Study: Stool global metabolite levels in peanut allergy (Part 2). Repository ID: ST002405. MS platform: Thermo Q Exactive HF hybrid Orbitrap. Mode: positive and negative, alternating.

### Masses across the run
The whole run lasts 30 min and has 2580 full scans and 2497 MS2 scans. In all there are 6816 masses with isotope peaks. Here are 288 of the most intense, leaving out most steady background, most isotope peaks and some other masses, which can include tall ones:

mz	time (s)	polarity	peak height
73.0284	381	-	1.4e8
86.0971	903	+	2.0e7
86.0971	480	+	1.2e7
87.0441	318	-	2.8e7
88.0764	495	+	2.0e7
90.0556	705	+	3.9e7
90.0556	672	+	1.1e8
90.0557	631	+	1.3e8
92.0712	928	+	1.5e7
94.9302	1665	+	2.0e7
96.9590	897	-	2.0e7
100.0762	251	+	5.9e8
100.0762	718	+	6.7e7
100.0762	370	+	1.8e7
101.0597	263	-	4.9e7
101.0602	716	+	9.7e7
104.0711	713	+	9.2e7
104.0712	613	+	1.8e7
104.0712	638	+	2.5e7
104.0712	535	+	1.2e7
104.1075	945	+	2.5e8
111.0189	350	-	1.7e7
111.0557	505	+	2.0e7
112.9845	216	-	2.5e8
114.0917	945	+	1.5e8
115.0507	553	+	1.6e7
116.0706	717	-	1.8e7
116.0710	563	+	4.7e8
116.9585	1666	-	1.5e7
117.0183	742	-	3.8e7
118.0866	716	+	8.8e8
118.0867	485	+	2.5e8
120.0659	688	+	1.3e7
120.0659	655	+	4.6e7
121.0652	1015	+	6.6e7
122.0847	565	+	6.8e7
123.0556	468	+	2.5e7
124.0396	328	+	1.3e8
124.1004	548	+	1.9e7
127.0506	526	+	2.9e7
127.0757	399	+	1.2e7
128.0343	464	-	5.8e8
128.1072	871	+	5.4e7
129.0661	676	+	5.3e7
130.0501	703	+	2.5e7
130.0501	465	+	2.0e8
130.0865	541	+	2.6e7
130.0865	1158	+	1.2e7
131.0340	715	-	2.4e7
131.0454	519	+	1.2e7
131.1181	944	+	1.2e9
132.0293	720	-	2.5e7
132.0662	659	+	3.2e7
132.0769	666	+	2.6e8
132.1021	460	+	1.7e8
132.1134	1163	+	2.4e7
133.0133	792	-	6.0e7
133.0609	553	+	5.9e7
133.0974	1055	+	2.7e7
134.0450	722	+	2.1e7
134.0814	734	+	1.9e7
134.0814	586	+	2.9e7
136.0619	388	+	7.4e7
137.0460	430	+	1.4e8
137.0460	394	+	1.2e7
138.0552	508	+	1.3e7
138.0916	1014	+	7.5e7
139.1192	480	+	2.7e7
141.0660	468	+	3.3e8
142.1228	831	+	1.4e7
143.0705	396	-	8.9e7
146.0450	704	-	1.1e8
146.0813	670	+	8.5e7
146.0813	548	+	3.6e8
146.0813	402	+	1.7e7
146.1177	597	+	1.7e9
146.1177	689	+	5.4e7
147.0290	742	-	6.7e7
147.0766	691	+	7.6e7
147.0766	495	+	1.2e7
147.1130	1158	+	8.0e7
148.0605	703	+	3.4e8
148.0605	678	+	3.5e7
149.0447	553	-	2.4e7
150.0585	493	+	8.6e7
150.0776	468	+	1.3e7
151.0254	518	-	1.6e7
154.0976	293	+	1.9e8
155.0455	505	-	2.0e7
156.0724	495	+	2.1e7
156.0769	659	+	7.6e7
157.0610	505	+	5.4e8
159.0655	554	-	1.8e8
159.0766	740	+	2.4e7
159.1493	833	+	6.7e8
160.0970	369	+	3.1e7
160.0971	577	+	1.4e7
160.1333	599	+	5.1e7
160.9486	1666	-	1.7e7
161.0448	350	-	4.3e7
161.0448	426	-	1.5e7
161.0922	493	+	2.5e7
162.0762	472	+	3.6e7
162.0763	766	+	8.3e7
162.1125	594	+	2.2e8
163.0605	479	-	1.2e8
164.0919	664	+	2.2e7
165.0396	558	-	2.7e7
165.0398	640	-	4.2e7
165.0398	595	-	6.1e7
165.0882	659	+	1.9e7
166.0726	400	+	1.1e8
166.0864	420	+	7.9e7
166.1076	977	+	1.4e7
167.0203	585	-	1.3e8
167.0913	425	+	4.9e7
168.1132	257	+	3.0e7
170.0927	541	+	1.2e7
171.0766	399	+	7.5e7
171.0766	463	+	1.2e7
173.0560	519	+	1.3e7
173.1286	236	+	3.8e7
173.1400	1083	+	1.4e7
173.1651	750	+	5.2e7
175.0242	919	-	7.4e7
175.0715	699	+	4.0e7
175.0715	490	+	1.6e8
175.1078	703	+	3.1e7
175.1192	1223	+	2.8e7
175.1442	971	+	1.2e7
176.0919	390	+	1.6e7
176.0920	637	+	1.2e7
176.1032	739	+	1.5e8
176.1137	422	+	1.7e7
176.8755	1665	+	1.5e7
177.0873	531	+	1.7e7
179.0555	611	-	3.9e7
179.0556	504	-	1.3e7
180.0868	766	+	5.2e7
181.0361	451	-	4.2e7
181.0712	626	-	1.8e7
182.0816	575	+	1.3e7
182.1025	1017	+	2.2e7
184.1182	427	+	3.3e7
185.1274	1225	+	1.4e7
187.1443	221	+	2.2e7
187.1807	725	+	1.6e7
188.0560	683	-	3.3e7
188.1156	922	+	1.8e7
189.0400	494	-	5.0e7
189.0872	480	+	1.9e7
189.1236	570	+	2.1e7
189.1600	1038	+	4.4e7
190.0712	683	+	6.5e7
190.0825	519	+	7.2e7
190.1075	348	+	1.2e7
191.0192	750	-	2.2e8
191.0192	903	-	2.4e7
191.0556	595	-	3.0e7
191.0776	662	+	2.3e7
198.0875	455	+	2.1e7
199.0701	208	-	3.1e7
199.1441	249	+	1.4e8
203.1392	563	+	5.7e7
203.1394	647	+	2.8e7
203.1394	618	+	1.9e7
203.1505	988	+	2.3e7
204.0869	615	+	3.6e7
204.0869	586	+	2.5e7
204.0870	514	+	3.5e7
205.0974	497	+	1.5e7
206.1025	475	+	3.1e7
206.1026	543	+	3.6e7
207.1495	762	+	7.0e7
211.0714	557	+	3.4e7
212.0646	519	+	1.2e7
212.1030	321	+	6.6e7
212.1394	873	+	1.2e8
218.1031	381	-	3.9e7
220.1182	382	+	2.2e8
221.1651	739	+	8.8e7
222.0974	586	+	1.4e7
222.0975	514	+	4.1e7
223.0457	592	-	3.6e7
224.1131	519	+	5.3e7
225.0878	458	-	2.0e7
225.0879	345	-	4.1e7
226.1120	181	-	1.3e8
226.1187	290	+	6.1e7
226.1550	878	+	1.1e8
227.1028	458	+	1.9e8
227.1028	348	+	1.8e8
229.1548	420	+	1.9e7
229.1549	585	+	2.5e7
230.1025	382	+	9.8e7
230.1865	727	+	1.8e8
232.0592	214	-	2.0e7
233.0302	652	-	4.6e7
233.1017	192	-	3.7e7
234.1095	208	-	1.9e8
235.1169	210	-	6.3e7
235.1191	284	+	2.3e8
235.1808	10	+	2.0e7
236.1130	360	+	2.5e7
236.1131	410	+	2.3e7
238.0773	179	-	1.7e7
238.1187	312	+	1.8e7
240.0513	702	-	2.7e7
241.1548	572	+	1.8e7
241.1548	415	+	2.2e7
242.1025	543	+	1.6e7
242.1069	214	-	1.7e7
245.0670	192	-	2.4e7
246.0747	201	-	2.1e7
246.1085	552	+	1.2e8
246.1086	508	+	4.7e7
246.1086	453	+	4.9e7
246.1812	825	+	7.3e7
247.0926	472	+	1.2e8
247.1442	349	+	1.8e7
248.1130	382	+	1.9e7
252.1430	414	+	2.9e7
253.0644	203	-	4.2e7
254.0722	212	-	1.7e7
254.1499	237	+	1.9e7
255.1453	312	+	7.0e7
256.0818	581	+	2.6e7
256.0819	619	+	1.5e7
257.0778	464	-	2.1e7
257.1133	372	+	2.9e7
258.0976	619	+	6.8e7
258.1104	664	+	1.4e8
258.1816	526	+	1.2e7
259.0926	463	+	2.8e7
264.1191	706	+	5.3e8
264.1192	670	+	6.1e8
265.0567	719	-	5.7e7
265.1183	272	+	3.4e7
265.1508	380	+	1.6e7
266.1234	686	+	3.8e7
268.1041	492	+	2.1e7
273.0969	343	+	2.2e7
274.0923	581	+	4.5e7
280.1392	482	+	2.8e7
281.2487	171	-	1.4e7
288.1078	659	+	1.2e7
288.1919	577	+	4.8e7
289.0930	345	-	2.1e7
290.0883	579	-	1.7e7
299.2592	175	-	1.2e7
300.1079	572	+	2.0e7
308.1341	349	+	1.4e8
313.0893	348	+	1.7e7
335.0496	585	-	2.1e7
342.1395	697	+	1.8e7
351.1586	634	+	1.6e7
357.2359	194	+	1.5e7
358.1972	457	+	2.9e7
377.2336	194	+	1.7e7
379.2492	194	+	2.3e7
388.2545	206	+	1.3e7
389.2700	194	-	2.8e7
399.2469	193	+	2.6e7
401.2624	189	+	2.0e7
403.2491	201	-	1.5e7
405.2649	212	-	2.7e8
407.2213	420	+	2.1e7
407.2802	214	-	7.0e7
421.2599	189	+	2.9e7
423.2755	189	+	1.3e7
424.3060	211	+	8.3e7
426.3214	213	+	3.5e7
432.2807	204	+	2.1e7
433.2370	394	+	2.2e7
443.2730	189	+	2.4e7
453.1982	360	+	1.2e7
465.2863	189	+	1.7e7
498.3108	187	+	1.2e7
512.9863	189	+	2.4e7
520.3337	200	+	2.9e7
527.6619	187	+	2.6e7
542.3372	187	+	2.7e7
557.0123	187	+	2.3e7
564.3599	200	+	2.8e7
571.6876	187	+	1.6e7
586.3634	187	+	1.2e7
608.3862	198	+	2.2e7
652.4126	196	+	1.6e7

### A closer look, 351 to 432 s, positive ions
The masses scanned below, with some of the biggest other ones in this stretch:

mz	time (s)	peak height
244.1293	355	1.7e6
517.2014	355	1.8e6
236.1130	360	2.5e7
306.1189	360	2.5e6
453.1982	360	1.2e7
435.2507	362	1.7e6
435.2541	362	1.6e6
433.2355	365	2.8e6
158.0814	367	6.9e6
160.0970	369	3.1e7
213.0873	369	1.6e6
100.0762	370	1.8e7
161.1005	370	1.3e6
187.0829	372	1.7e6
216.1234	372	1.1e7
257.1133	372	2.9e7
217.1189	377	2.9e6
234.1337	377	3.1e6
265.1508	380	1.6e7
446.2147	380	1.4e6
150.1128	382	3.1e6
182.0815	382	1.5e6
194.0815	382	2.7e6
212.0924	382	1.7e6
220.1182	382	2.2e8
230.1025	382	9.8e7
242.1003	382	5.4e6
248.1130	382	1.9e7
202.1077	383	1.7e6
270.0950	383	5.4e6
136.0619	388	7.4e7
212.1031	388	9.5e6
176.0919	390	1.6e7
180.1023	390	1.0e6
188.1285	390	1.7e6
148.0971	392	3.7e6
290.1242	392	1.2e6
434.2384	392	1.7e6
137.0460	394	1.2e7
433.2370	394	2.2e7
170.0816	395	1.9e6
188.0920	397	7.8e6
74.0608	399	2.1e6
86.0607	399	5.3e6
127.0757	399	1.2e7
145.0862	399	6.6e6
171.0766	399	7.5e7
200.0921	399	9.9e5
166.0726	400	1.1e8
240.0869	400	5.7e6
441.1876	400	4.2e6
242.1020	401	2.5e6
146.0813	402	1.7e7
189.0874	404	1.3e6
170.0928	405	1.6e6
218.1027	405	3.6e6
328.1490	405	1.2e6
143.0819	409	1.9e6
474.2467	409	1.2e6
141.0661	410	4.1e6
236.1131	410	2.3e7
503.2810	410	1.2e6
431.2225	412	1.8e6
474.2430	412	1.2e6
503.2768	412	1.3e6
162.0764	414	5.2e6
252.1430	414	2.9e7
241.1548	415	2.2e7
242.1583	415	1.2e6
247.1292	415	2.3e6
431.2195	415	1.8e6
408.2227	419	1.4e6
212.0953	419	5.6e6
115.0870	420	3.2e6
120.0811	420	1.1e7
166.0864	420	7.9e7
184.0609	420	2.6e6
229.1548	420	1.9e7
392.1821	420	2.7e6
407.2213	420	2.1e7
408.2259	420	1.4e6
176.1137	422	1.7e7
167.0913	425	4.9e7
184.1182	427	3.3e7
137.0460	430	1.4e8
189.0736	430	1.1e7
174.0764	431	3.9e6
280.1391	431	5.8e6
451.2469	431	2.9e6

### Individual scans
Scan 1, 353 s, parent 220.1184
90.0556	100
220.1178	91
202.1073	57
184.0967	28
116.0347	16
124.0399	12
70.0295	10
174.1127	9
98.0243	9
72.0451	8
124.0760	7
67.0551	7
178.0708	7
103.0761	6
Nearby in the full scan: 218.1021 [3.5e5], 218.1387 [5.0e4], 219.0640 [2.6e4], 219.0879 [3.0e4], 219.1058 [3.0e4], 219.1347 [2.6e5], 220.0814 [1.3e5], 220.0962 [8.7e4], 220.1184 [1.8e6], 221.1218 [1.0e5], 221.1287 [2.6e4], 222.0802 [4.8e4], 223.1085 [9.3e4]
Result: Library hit: pantothenic acid; C9H17NO5; [M+H]+; CC(C)(CO)C(O)C(=O)NCCC(=O)O. Compound class: Organooxygen compounds.
Fragment ions:
  72.0451 C3H6NO+
  90.0556 C3H8NO2+
  98.0243 C4H4NO2+
  103.0761 C5H11O2+ (*C(O)C(C)(C)CO)
  116.0347 C4H6NO3+ (*C(=O)NCCC(=O)O)
  124.0760 C7H10NO+
  174.1127 C8H16NO3+
  184.0967 C9H14NO3+
  202.1073 C9H16NO4+
  220.1178 C9H18NO5+ (precursor)

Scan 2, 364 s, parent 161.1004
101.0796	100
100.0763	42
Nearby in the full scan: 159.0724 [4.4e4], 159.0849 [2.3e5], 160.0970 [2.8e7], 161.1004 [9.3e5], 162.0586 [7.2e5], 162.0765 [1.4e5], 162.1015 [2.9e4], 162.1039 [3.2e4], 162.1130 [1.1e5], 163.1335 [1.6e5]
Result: Composition C7H14NO3+; not identified further. What was isolated is the M+1 isotope of that ion.

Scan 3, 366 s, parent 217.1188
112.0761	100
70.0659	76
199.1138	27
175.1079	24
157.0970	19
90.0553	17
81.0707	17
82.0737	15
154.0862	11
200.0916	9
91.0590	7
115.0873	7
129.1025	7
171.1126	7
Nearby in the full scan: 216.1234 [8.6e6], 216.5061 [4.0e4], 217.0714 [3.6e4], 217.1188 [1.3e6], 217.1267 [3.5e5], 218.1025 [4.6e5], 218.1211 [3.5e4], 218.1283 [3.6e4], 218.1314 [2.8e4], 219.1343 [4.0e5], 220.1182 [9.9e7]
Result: Composition C9H17N2O4+; not identified further. Likely class: Carboxylic acids and derivatives.
Fragment ions:
  70.0659 C4H8N+
  81.0707 C6H9+
  90.0553 C3H8NO2+
  112.0761 C6H10NO+
  115.0873 C5H11N2O+
  129.1025 C6H13N2O+
  154.0862 C8H12NO2+
  157.0970 C7H13N2O2+
  171.1126 C8H15N2O2+
  175.1079 C7H15N2O3+
  200.0916 C9H14NO4+

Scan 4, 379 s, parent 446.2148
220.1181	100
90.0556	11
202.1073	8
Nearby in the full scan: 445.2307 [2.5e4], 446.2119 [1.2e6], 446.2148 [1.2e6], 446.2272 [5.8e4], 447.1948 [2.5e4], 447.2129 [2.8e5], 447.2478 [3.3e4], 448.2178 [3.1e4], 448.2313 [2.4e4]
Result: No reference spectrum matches. Formula candidates: C19H32N3O9+, score 0.13. Fragments with one fitting formula: 90.0556 C3H8NO2+. The spectrum may be mixed.

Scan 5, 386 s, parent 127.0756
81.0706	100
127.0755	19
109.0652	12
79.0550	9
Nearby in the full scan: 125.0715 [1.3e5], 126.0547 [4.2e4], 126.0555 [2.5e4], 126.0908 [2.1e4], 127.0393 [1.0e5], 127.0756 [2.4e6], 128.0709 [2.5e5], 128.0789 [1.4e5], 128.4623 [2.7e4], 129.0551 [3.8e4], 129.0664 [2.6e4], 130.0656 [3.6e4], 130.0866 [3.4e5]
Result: Likely formula C7H10O2 ([M+H]+, ion C7H11O2+).
Fragment ions:
  79.0550 C6H7+
  81.0706 C6H9+
  109.0652 C7H9O+
  127.0755 C7H11O2+ (precursor)
Chance of each structure for C7H10O2 [M+H]+:
  0.30 CC1CC(C)C(=O)C1=O
  0.11 1-Cyclohexene-1-carboxylic acid, O=C(O)C1=CCCCC1
  0.05 3,4-Dimethyl-1,2-cyclopentanedione, CC1CC(=O)C(=O)C1C
  0.05 3-Methyl-1,2-cyclohexanedione, CC1CCCC(=O)C1=O
  0.03 3,3-dimethylcyclopentane-1,2-dione, CC1(C)CCC(=O)C1=O
  0.46 not listed

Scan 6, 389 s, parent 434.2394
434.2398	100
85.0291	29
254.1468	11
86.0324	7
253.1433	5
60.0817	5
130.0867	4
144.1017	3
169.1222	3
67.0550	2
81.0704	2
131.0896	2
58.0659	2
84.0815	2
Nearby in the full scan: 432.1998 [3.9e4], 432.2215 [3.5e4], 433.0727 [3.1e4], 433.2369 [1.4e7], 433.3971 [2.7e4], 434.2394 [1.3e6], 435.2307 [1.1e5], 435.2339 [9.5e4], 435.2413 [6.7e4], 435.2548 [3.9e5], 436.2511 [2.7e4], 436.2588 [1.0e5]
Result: Likely formula C20H36N2O6S ([M+H]+, ion C20H37N2O6S+). What was isolated is the M+1 isotope of that ion.

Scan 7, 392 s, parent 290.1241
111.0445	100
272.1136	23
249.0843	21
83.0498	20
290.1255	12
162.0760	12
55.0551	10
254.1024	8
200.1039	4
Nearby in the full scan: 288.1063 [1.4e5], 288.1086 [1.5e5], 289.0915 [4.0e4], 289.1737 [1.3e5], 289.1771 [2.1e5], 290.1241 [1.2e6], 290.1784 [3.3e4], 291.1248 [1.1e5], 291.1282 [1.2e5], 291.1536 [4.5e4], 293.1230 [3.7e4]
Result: [M+H]+ of C12H19NO7; probably O=CC(NCc1ccc(CO)o1)C(O)C(O)C(O)CO or a near isomer.
Fragment ions:
  55.0551 C4H7+
  83.0498 C5H7O+
  111.0445 C6H7O2+
  162.0760 C6H12NO4+
  254.1024 C12H16NO5+
  272.1136 C12H18NO6+
  290.1255 C12H20NO7+ (precursor)
Chance of each structure for C12H19NO7 [M+H]+:
  0.50 O=CC(NCc1ccc(CO)o1)C(O)C(O)C(O)CO
  0.50 not listed

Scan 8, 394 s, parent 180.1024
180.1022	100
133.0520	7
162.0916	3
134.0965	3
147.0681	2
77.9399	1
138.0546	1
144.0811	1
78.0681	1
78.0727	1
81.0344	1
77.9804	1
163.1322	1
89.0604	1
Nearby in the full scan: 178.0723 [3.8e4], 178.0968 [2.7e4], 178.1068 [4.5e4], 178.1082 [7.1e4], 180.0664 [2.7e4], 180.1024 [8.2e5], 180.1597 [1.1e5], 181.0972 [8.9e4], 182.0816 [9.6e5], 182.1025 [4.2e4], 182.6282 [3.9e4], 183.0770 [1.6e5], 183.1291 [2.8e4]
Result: Composition C10H14NO2+; not identified further.
Fragment ions:
  81.0344 C5H5O+
  133.0520 C8H7NO+•
  134.0965 C9H12N+
  138.0546 C7H8NO2+
  144.0811 C10H10N+
  147.0681 C9H9NO+•
  162.0916 C10H12NO+
  180.1022 C10H14NO2+ (precursor)

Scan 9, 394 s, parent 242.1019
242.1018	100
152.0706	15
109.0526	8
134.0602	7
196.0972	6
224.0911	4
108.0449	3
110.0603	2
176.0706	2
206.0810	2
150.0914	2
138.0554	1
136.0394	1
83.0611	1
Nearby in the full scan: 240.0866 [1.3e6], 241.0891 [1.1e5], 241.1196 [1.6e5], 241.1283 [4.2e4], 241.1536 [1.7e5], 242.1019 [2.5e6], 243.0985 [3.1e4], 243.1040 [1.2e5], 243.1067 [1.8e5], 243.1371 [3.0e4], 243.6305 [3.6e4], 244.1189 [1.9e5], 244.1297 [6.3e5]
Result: Ion formula probably C9H17NNaO5+. This scan alone may not settle the call.
Fragment ions:
  108.0449 C6H6NO+
  109.0526 C6H7NO+•
  110.0603 C6H8NO+
  134.0602 C8H8NO+
  136.0394 C7H6NO2+
  138.0554 C7H8NO2+
  150.0914 C9H12NO+
  152.0706 C8H10NO2+
  224.0911 C9H15NNaO4+
  242.1018 C9H17NNaO5+ (precursor)
Chance of each structure for C9H17NO5 [M+Na]+:
  0.24 pantothenic acid, CC(C)(CO)C(O)C(=O)NCCC(=O)O
  0.76 not listed

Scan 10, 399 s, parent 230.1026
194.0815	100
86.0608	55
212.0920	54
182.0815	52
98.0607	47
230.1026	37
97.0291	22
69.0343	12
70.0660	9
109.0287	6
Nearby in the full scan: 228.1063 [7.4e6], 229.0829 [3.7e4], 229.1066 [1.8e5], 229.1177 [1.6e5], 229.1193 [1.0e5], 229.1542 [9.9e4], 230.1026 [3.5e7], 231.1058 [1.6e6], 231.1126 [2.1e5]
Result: Composition C10H16NO5+; not identified further.
Fragment ions:
  69.0343 C4H5O+
  70.0660 C4H8N+
  86.0608 C4H8NO+
  97.0291 C5H5O2+
  98.0607 C5H8NO+
  109.0287 C6H5O2+
  182.0815 C9H12NO3+
  194.0815 C10H12NO3+
  212.0920 C10H14NO4+
  230.1026 C10H16NO5+ (precursor)

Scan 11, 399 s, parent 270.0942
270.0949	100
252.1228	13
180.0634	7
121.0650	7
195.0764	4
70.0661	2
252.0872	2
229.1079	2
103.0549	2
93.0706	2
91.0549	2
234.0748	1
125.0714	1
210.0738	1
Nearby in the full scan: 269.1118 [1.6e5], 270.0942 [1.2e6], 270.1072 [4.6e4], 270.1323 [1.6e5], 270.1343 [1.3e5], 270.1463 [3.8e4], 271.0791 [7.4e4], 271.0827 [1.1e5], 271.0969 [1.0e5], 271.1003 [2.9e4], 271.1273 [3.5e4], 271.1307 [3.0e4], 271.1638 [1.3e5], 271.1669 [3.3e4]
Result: Ion formula probably C10H17NNaO6+. Another ion of the same compound would help confirm this.
Fragment ions:
  70.0661 C4H8N+
  91.0549 C7H7+
  93.0706 C7H9+
  103.0549 C8H7+
  121.0650 C8H9O+
  180.0634 C7H11NNaO3+
  210.0738 C8H13NNaO4+
  270.0949 C10H17NNaO6+ (precursor)

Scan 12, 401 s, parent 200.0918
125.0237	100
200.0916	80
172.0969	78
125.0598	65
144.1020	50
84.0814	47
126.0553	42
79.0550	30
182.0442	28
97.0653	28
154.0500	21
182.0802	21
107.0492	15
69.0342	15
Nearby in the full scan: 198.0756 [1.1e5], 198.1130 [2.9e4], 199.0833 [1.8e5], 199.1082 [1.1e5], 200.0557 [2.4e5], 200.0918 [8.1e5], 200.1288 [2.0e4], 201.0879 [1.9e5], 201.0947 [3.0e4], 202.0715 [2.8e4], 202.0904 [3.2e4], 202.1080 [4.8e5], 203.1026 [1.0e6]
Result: Composition C9H14NO4+; not identified further.
Fragment ions:
  69.0342 C4H5O+
  79.0550 C6H7+
  84.0814 C5H10N+
  97.0653 C6H9O+
  107.0492 C7H7O+
  125.0237 C6H5O3+
  125.0598 C7H9O2+
  126.0553 C6H8NO2+
  144.1020 C7H14NO2+
  154.0500 C7H8NO3+
  172.0969 C8H14NO3+
  200.0916 C9H14NO4+ (precursor)

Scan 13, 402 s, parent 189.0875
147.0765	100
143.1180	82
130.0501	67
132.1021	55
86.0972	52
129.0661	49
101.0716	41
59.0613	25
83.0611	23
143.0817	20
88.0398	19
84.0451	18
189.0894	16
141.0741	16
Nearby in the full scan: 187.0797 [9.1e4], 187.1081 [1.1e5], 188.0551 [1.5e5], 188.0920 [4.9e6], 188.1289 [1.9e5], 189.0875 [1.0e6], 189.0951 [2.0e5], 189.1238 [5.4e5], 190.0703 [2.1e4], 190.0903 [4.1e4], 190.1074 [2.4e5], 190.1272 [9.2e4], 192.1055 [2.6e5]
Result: Likely formula C7H12N2O4 ([M+H]+, ion C7H13N2O4+). Likely class: Carboxylic acids and derivatives.
Fragment ions:
  59.0613 C2H7N2+
  83.0611 C4H7N2+
  84.0451 C4H6NO+
  86.0972 C5H12N+
  88.0398 C3H6NO2+
  101.0716 C4H9N2O+
  129.0661 C5H9N2O2+
  130.0501 C5H8NO3+
  143.0817 C6H11N2O2+
  147.0765 C5H11N2O3+
  189.0894 C7H13N2O4+ (precursor)

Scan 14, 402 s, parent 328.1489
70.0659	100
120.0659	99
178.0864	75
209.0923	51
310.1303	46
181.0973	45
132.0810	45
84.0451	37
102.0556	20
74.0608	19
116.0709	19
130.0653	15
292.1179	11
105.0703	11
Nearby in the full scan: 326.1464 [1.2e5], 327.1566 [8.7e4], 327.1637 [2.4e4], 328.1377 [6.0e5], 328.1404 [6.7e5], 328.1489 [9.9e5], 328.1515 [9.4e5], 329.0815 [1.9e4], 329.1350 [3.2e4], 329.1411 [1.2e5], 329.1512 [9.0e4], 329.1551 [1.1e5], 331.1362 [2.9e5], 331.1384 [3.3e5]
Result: Likely formula C14H21N3O6 ([M+H]+, ion C14H22N3O6+). The spectrum may be mixed.
Fragment ions:
  70.0659 C4H8N+
  74.0608 C3H8NO+
  84.0451 C4H6NO+
  102.0556 C4H8NO2+
  105.0703 C8H9+
  116.0709 C5H10NO2+
  120.0659 C4H10NO3+
  130.0653 C9H8N+
  132.0810 C9H10N+
  178.0864 C10H12NO2+
  181.0973 C9H13N2O2+
  209.0923 C10H13N2O3+

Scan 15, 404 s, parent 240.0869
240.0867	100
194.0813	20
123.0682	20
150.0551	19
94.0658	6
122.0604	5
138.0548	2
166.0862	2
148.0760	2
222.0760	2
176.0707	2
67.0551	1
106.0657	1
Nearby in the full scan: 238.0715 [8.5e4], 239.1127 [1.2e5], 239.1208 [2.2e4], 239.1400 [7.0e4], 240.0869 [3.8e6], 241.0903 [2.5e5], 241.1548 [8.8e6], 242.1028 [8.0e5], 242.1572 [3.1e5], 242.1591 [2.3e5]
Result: Likely formula C11H13NO5 ([M+H]+, ion C11H14NO5+).
Fragment ions:
  67.0551 C5H7+
  94.0658 C6H8N+
  106.0657 C7H8N+
  122.0604 C7H8NO+
  123.0682 C7H9NO+•
  138.0548 C7H8NO2+
  148.0760 C9H10NO+
  150.0551 C8H8NO2+
  166.0862 C9H12NO2+
  176.0707 C10H10NO2+
  194.0813 C10H12NO3+
  222.0760 C11H12NO4+
  240.0867 C11H14NO5+ (precursor)

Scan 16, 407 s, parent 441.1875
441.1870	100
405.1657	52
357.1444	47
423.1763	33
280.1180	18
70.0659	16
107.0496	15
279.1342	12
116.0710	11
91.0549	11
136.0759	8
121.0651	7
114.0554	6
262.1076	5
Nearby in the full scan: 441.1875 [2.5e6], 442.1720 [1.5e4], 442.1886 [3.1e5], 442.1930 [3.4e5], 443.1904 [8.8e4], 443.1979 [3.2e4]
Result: Likely formula C20H28N2O9 ([M+H]+, ion C20H29N2O9+).
Fragment ions:
  70.0659 C4H8N+
  91.0549 C7H7+
  107.0496 C7H7O+
  114.0554 C5H8NO2+
  116.0710 C5H10NO2+
  121.0651 C8H9O+
  136.0759 C8H10NO+
  262.1076 C14H16NO4+
  279.1342 C14H19N2O4+
  280.1180 C14H18NO5+
  357.1444 C19H21N2O5+
  405.1657 C20H25N2O7+
  423.1763 C20H27N2O8+
  441.1870 C20H29N2O9+ (precursor)
Chance of each structure for C20H28N2O9 [M+H]+:
  0.09 O=C(CNC(Cc1ccc(O)cc1)C(=O)N1CCCC1C(=O)O)C(O)C(O)C(O)CO (in silico)
  0.05 O=C(O)C1CCCN1C(=O)C(Cc1ccc(O)cc1)NCC1(O)OC(CO)C(O)C1O (in silico)
  0.86 not listed

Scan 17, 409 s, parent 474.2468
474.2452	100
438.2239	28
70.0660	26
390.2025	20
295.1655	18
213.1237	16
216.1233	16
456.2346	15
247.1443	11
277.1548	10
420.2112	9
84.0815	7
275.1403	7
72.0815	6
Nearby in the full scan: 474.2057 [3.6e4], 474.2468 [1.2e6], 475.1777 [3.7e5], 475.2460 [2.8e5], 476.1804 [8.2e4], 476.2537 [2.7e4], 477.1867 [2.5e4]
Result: Likely formula C21H35N3O9 ([M+H]+, ion C21H36N3O9+).
Fragment ions:
  70.0660 C4H8N+
  72.0815 C4H10N+
  84.0815 C5H10N+
  213.1237 C10H17N2O3+
  216.1233 C10H18NO4+
  247.1443 C14H19N2O2+
  277.1548 C15H21N2O3+
  295.1655 C15H23N2O4+
  390.2025 C20H28N3O5+
  438.2239 C21H32N3O7+
  456.2346 C21H34N3O8+
  474.2452 C21H36N3O9+ (precursor)
Chance of each structure for C21H35N3O9 [M+H]+:
  0.21 CC(C)C(NCC(=O)C(O)C(O)C(O)CO)C(=O)N1CCCC1C(=O)N1CCCC1C(=O)O (in silico)
  0.79 not listed

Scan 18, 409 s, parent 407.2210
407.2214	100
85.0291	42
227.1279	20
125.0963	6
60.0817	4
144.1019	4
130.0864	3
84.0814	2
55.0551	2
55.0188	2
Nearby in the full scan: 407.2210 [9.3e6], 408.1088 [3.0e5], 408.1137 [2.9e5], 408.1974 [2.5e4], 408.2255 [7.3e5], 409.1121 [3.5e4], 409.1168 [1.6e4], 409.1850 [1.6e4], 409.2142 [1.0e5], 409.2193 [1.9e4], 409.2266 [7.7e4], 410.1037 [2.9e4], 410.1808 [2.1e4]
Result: Likely formula C18H34N2O6S ([M+H]+, ion C18H35N2O6S+).
Fragment ions:
  55.0188 C3H3O+
  55.0551 C4H7+
  60.0817 C3H10N+
  84.0814 C5H10N+
  85.0291 C4H5O2+
  125.0963 C8H13O+
  130.0864 C6H12NO2+
  144.1019 C7H14NO2+
  227.1279 C12H19O4+
  407.2214 C18H35N2O6S+ (precursor)
Chance of each structure for C18H34N2O6S [M+H]+:
  0.19 CCCCCC(CC(=O)OC(CC(=O)[O-])C[N+](C)(C)C)SCC(N)C(=O)O (in silico)
  0.81 not listed

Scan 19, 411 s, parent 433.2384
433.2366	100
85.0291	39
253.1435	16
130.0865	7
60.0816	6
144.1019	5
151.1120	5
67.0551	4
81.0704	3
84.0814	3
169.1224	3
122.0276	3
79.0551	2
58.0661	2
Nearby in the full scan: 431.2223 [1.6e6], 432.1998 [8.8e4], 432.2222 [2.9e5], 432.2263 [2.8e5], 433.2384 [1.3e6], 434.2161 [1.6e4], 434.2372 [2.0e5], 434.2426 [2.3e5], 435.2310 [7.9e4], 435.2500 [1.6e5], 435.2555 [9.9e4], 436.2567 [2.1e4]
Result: Likely formula C20H36N2O6S ([M+H]+, ion C20H37N2O6S+).
Fragment ions:
  58.0661 C3H8N+
  60.0816 C3H10N+
  67.0551 C5H7+
  79.0551 C6H7+
  81.0704 C6H9+
  84.0814 C5H10N+
  85.0291 C4H5O2+
  122.0276 C3H8NO2S+
  130.0865 C6H12NO2+
  144.1019 C7H14NO2+
  151.1120 C10H15O+
  169.1224 C10H17O2+
  253.1435 C14H21O4+
  433.2366 C20H37N2O6S+ (precursor)
Chance of each structure for C20H36N2O6S [M+H]+:
  0.14 CCCCCC=CC(CC(=O)OC(CC(=O)[O-])C[N+](C)(C)C)SCC(N)C(=O)O (in silico)
  0.03 CCCCCC=CC(CC(=O)OC(CCC(=O)[O-])[N+](C)(C)C)SCC(N)C(=O)O (in silico)
  0.83 not listed

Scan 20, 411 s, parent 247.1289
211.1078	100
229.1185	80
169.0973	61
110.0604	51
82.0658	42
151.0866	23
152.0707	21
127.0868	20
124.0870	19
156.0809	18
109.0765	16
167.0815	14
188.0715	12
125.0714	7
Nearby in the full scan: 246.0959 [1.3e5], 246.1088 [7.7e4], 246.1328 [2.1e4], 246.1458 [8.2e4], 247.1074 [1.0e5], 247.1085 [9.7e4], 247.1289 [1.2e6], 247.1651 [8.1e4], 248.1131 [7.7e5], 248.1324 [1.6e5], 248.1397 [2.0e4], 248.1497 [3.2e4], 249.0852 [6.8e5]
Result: [M+H]+ of C10H18N2O5; a weak lead is 2,4-diacetamido-2,4,6-trideoxy-altrose, CC(=O)NC1C(C)OC(O)C(NC(C)=O)C1O or something close to it.
Fragment ions:
  82.0658 C5H8N+
  109.0765 C6H9N2+
  110.0604 C6H8NO+
  125.0714 C6H9N2O+
  127.0868 C6H11N2O+
  151.0866 C8H11N2O+
  152.0707 C8H10NO2+
  167.0815 C8H11N2O2+
  169.0973 C8H13N2O2+
  211.1078 C10H15N2O3+
  229.1185 C10H17N2O4+
Chance of each structure for C10H18N2O5 [M+H]+:
  0.26 2,4-diacetamido-2,4,6-trideoxy-altrose, CC(=O)NC1C(C)OC(O)C(NC(C)=O)C1O
  0.15 CC(=O)NC1C(O)OC(C)C(O)C1NC(C)=O
  0.08 CC(=O)NC(C(O)O)C1OC(C)C1NC(C)=O
  0.03 CC(=O)NC1(NC(C)=O)C(O)CC(O)OC1C
  0.48 not listed

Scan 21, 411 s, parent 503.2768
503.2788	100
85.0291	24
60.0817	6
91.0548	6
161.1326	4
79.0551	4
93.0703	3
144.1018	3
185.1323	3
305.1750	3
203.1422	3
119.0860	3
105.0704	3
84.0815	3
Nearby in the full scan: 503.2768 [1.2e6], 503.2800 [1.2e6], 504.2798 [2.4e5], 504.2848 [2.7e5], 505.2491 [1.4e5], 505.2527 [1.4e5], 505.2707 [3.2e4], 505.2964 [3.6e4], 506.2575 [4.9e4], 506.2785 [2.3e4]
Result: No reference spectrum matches. Formula candidates: C27H39N2O7+, score 0.10. Fragments with one fitting formula: 161.1326 C12H17+, 119.0860 C9H11+, 105.0704 C8H9+, 93.0703 C7H9+, 91.0548 C7H7+, 85.0291 C4H5O2+, 84.0815 C5H10N+, 79.0551 C6H7+, 60.0817 C3H10N+.

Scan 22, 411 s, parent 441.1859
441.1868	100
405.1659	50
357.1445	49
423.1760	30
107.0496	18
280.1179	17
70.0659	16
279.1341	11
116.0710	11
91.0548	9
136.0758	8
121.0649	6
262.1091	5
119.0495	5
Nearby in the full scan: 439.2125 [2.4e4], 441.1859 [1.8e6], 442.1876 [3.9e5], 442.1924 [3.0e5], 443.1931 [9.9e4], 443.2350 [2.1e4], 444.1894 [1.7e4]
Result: Likely formula C20H28N2O9 ([M+H]+, ion C20H29N2O9+).
Fragment ions:
  70.0659 C4H8N+
  91.0548 C7H7+
  107.0496 C7H7O+
  116.0710 C5H10NO2+
  119.0495 C8H7O+
  121.0649 C8H9O+
  136.0758 C8H10NO+
  262.1091 C14H16NO4+
  279.1341 C14H19N2O4+
  280.1179 C14H18NO5+
  357.1445 C19H21N2O5+
  405.1659 C20H25N2O7+
  423.1760 C20H27N2O8+
  441.1868 C20H29N2O9+ (precursor)
Chance of each structure for C20H28N2O9 [M+H]+:
  0.09 O=C(CNC(Cc1ccc(O)cc1)C(=O)N1CCCC1C(=O)O)C(O)C(O)C(O)CO (in silico)
  0.05 O=C(O)C1CCCN1C(=O)C(Cc1ccc(O)cc1)NCC1(O)OC(CO)C(O)C1O (in silico)
  0.86 not listed

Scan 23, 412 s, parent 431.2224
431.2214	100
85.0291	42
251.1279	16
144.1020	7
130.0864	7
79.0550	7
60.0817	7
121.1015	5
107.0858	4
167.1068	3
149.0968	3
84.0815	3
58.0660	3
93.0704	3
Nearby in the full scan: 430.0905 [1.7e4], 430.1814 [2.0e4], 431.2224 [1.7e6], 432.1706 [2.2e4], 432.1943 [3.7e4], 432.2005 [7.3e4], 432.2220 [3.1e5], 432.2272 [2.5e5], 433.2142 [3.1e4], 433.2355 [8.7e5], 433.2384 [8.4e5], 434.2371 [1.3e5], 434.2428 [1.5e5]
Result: Ion formula probably C20H35N2O6S+.
Fragment ions:
  58.0660 C3H8N+
  60.0817 C3H10N+
  79.0550 C6H7+
  84.0815 C5H10N+
  85.0291 C4H5O2+
  93.0704 C7H9+
  107.0858 C8H11+
  121.1015 C9H13+
  130.0864 C6H12NO2+
  144.1020 C7H14NO2+
  149.0968 C10H13O+
  167.1068 C10H15O2+
  251.1279 C14H19O4+
  431.2214 C20H35N2O6S+ (precursor)

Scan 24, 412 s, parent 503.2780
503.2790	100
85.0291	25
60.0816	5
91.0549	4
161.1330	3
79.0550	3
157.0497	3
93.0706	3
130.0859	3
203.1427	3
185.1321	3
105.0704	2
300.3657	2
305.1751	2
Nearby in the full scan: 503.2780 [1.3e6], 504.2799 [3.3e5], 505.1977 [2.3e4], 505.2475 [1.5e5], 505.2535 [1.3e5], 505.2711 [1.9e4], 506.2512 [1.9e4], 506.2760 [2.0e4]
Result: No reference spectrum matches. Formula: undetermined. Fragments with one fitting formula: 161.1330 C12H17+, 105.0704 C8H9+, 93.0706 C7H9+, 91.0549 C7H7+, 85.0291 C4H5O2+, 79.0550 C6H7+, 60.0816 C3H10N+.

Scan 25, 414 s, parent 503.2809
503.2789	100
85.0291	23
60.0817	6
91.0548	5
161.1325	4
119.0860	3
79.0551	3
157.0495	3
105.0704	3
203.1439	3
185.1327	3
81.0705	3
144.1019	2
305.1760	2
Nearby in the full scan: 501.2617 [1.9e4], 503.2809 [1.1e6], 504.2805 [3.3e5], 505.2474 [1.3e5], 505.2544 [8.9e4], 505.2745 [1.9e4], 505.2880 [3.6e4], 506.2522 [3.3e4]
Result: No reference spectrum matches. Formula: undetermined. Fragments with one fitting formula: 161.1325 C12H17+, 119.0860 C9H11+, 105.0704 C8H9+, 91.0548 C7H7+, 85.0291 C4H5O2+, 81.0705 C6H9+, 79.0551 C6H7+, 60.0817 C3H10N+.

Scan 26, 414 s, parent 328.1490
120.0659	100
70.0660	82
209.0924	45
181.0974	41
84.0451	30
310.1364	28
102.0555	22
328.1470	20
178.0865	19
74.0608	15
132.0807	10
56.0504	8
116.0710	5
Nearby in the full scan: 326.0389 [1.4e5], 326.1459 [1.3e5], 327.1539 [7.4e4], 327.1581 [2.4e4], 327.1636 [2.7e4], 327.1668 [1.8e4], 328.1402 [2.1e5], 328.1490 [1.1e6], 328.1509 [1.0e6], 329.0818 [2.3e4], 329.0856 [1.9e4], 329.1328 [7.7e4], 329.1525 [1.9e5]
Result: Likely formula C14H21N3O6 ([M+H]+, ion C14H22N3O6+). The spectrum may be mixed.
Fragment ions:
  56.0504 C3H6N+
  70.0660 C4H8N+
  74.0608 C3H8NO+
  84.0451 C4H6NO+
  102.0555 C4H8NO2+
  116.0710 C5H10NO2+
  120.0659 C4H10NO3+
  132.0807 C9H10N+
  178.0865 C10H12NO2+
  181.0974 C9H13N2O2+
  209.0924 C10H13N2O3+
  328.1470 C14H22N3O6+ (precursor)

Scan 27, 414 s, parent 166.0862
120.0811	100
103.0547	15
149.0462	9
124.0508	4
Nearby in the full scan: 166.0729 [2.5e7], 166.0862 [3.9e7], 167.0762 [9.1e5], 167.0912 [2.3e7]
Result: C9H11NO2, seen as [M+H]+. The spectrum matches Phenylalanine, NC(Cc1ccccc1)C(=O)O (MSI level 2). (Organic acids and derivatives / Carboxylic acids and derivatives).
Fragment ions:
  103.0547 C8H7+
  120.0811 C8H10N+

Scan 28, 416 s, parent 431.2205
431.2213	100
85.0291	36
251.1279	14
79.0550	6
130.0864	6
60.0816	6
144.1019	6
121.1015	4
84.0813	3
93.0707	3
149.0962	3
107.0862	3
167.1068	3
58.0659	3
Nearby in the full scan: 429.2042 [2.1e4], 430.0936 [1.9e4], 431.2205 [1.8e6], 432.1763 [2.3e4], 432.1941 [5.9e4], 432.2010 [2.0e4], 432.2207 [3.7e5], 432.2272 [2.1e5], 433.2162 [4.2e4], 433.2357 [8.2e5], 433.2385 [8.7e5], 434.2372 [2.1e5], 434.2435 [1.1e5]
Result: Ion formula probably C20H35N2O6S+.
Fragment ions:
  58.0659 C3H8N+
  60.0816 C3H10N+
  79.0550 C6H7+
  84.0813 C5H10N+
  85.0291 C4H5O2+
  93.0707 C7H9+
  107.0862 C8H11+
  121.1015 C9H13+
  130.0864 C6H12NO2+
  144.1019 C7H14NO2+
  149.0962 C10H13O+
  167.1068 C10H15O2+
  251.1279 C14H19O4+
  431.2213 C20H35N2O6S+ (precursor)

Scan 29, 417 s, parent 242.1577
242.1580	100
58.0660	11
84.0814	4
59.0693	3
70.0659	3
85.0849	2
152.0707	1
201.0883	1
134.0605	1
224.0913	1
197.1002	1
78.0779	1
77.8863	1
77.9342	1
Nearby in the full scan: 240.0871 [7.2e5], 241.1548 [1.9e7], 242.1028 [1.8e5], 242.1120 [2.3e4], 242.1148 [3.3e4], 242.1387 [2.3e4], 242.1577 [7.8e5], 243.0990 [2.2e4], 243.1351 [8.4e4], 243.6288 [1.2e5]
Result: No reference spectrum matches. Formula: undetermined. Fragments with one fitting formula: 84.0814 C5H10N+, 70.0659 C4H8N+, 58.0660 C3H8N+.

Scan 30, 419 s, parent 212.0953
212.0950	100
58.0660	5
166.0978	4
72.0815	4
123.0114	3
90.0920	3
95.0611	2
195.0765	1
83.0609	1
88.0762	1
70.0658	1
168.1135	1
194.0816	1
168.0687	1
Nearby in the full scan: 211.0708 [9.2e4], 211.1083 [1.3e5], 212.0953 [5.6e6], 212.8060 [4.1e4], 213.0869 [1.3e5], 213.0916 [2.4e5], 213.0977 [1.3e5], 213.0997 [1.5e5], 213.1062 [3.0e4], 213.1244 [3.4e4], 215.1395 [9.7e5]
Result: Ion formula probably C7H18NO4S+. Likely class: Organic sulfonic acids and derivatives.
Fragment ions:
  58.0660 C3H8N+
  70.0658 C4H8N+
  72.0815 C4H10N+
  88.0762 C4H10NO+
  90.0920 C4H12NO+
  123.0114 C3H7O3S+
  168.0687 C5H14NO3S+
  212.0950 C7H18NO4S+ (precursor)
Chance of each structure for C7H17NO4S [M+H]+:
  0.23 C[N+](C)(CCO)CCCS(=O)(=O)[O-]
  0.77 not listed

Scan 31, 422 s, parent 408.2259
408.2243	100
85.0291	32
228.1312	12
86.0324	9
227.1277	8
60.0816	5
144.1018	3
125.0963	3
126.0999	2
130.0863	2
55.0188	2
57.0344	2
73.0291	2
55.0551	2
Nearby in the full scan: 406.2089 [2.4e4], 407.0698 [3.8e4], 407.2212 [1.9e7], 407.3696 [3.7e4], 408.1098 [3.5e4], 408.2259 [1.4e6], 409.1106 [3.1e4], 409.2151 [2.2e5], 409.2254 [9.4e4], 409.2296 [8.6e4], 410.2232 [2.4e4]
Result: Likely formula C18H34N2O6S ([M+H]+, ion C18H35N2O6S+). What was isolated is the M+1 isotope of that ion.

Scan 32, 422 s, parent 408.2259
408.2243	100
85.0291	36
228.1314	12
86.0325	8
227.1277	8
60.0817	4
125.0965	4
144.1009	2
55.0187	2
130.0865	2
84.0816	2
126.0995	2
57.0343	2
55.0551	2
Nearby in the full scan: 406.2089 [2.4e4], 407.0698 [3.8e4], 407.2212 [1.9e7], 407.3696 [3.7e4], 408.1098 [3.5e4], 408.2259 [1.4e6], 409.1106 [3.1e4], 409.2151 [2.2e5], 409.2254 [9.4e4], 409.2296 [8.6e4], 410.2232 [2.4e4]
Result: Likely formula C18H34N2O6S ([M+H]+, ion C18H35N2O6S+). What was isolated is the M+1 isotope of that ion.

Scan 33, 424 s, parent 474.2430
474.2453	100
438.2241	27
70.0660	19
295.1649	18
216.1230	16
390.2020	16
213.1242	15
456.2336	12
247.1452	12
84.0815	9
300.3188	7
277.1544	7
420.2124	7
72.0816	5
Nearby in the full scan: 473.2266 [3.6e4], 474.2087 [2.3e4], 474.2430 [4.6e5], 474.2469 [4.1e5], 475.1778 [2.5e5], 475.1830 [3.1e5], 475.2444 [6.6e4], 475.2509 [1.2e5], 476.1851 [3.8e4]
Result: Likely formula C21H35N3O9 ([M+H]+, ion C21H36N3O9+).
Fragment ions:
  70.0660 C4H8N+
  72.0816 C4H10N+
  84.0815 C5H10N+
  213.1242 C10H17N2O3+
  216.1230 C10H18NO4+
  247.1452 C14H19N2O2+
  277.1544 C15H21N2O3+
  295.1649 C15H23N2O4+
  390.2020 C20H28N3O5+
  420.2124 C21H30N3O6+
  438.2241 C21H32N3O7+
  456.2336 C21H34N3O8+
  474.2453 C21H36N3O9+ (precursor)
Chance of each structure for C21H35N3O9 [M+H]+:
  0.21 CC(C)C(NCC(=O)C(O)C(O)C(O)CO)C(=O)N1CCCC1C(=O)N1CCCC1C(=O)O (in silico)
  0.79 not listed

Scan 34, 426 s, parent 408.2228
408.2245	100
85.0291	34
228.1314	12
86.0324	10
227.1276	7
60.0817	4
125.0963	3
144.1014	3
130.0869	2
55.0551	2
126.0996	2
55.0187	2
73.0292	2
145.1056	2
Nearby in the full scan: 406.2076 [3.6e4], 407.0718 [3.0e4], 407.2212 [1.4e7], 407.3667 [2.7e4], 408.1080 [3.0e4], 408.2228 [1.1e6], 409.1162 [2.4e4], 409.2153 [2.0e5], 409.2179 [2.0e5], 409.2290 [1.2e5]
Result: Likely formula C18H34N2O6S ([M+H]+, ion C18H35N2O6S+). What was isolated is the M+1 isotope of that ion.

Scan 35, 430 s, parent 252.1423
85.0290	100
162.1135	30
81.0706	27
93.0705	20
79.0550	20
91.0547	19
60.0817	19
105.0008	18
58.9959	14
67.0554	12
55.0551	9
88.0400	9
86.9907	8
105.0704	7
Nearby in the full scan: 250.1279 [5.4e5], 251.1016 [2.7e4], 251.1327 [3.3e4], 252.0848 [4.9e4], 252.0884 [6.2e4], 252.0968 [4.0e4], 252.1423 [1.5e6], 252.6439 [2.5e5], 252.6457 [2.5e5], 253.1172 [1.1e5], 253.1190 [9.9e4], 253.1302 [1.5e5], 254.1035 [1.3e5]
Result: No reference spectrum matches. Formula: undetermined. Fragments with one fitting formula: 105.0704 C8H9+, 93.0705 C7H9+, 91.0547 C7H7+, 81.0706 C6H9+, 79.0550 C6H7+, 67.0554 C5H7+, 60.0817 C3H10N+, 55.0551 C4H7+.

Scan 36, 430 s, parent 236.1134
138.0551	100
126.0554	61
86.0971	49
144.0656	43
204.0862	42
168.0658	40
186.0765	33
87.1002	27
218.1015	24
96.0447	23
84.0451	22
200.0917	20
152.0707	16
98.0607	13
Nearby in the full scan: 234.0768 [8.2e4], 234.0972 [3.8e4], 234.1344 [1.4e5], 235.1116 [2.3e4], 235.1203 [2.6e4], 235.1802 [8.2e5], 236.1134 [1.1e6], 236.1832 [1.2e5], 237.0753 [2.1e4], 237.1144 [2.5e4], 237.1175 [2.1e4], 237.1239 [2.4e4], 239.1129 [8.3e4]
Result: [M+H]+ of C9H17NO6; probably Methyl 2-acetamido-2-deoxy-glucopyranoside, COC1OC(CO)C(O)C(O)C1NC(C)=O or a near isomer. Likely class: Organooxygen compounds.
Fragment ions:
  84.0451 C4H6NO+
  86.0971 C5H12N+
  96.0447 C5H6NO+
  98.0607 C5H8NO+
  126.0554 C6H8NO2+
  138.0551 C7H8NO2+
  144.0656 C6H10NO3+
  152.0707 C8H10NO2+
  168.0658 C8H10NO3+
  186.0765 C8H12NO4+
  200.0917 C9H14NO4+
  204.0862 C8H14NO5+
  218.1015 C9H16NO5+

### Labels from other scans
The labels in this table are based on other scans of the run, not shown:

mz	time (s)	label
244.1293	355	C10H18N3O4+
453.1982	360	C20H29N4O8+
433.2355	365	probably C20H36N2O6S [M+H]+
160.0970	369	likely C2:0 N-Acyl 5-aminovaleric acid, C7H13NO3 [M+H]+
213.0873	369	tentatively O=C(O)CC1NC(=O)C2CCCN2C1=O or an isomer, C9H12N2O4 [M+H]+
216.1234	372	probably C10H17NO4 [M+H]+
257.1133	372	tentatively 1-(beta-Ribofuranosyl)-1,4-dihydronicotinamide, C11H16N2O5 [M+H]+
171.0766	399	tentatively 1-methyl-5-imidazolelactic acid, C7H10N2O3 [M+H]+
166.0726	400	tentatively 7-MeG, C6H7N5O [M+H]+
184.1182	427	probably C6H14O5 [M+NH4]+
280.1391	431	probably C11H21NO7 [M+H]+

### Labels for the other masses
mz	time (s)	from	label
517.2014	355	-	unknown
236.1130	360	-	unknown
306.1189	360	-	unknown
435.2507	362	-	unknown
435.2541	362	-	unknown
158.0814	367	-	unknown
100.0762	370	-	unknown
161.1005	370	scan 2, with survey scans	probably an isotope peak of 160.0970
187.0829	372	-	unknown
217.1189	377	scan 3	C9H17N2O4+
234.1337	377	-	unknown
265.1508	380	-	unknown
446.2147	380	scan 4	unknown
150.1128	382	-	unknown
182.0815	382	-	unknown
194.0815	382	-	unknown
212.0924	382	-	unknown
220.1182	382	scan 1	putatively pantothenic acid, C9H17NO5 [M+H]+
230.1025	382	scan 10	C10H16NO5+
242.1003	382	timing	probably [M+Na]+ of the molecule that gives 220.1182 (putatively pantothenic acid)
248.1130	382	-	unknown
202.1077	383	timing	probably [M+H-H2O]+ of the molecule that gives 220.1182 (putatively pantothenic acid)
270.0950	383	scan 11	tentatively C10H17NNaO6+
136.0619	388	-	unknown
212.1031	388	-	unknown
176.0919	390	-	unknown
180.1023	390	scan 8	C10H14NO2+
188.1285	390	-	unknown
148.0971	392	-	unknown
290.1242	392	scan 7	likely O=CC(NCc1ccc(CO)o1)C(O)C(O)C(O)CO or an isomer, C12H19NO7 [M+H]+
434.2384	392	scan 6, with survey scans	probably an isotope peak of 433.2370
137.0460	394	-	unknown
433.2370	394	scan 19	probably C20H36N2O6S [M+H]+
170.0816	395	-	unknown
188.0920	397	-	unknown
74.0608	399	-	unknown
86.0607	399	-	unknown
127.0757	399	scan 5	probably C7H10O2 [M+H]+
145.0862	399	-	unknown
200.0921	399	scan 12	C9H14NO4+
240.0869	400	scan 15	probably C11H13NO5 [M+H]+
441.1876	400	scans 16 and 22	probably C20H28N2O9 [M+H]+
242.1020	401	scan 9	tentatively C9H17NNaO5+
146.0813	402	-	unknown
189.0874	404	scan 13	probably C7H12N2O4 [M+H]+
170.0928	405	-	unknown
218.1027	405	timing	probably [M+H-H2O]+ of the molecule that gives 236.1131 (likely Methyl 2-acetamido-2-deoxy-glucopyranoside or an isomer)
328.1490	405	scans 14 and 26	probably C14H21N3O6 [M+H]+ (the spectrum may be mixed)
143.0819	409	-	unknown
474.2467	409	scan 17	probably C21H35N3O9 [M+H]+
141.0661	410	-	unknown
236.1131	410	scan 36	likely Methyl 2-acetamido-2-deoxy-glucopyranoside or an isomer, C9H17NO6 [M+H]+
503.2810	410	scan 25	unknown
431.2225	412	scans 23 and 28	tentatively C20H35N2O6S+
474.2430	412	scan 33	probably C21H35N3O9 [M+H]+
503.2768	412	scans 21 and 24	unknown
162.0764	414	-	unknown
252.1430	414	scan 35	unknown
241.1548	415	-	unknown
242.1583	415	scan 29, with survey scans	probably an isotope peak of 241.1548
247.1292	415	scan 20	tentatively 2,4-diacetamido-2,4,6-trideoxy-altrose or an isomer, C10H18N2O5 [M+H]+
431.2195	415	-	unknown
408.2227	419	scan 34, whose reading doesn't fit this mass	unknown
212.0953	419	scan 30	tentatively C7H18NO4S+
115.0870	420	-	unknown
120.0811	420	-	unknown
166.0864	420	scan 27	putatively Phenylalanine, C9H11NO2 [M+H]+
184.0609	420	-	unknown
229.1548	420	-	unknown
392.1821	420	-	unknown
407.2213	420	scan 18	probably C18H34N2O6S [M+H]+
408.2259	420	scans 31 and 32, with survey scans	probably an isotope peak of 407.2213
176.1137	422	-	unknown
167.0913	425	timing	probably [M+H]+ of the molecule that gives 184.1182 (C6H14O5)
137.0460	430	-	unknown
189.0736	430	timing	probably [M+Na]+ of the molecule that gives 184.1182 (C6H14O5)
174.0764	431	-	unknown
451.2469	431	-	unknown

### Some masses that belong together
- At 382 s, 3 masses probably come from one molecule, putatively pantothenic acid (C9H17NO5): 220.1182 [M+H]+, 242.1003 [M+Na]+ and 202.1077 [M+H-H2O]+.
- At 410 s, 2 masses probably come from one molecule, likely Methyl 2-acetamido-2-deoxy-glucopyranoside or an isomer (C9H17NO6): 236.1131 [M+H]+ and 218.1027 [M+H-H2O]+.
- At 427 s, 3 masses probably come from one molecule, C6H14O5: 184.1182 [M+NH4]+, 167.0913 [M+H]+ and 189.0736 [M+Na]+.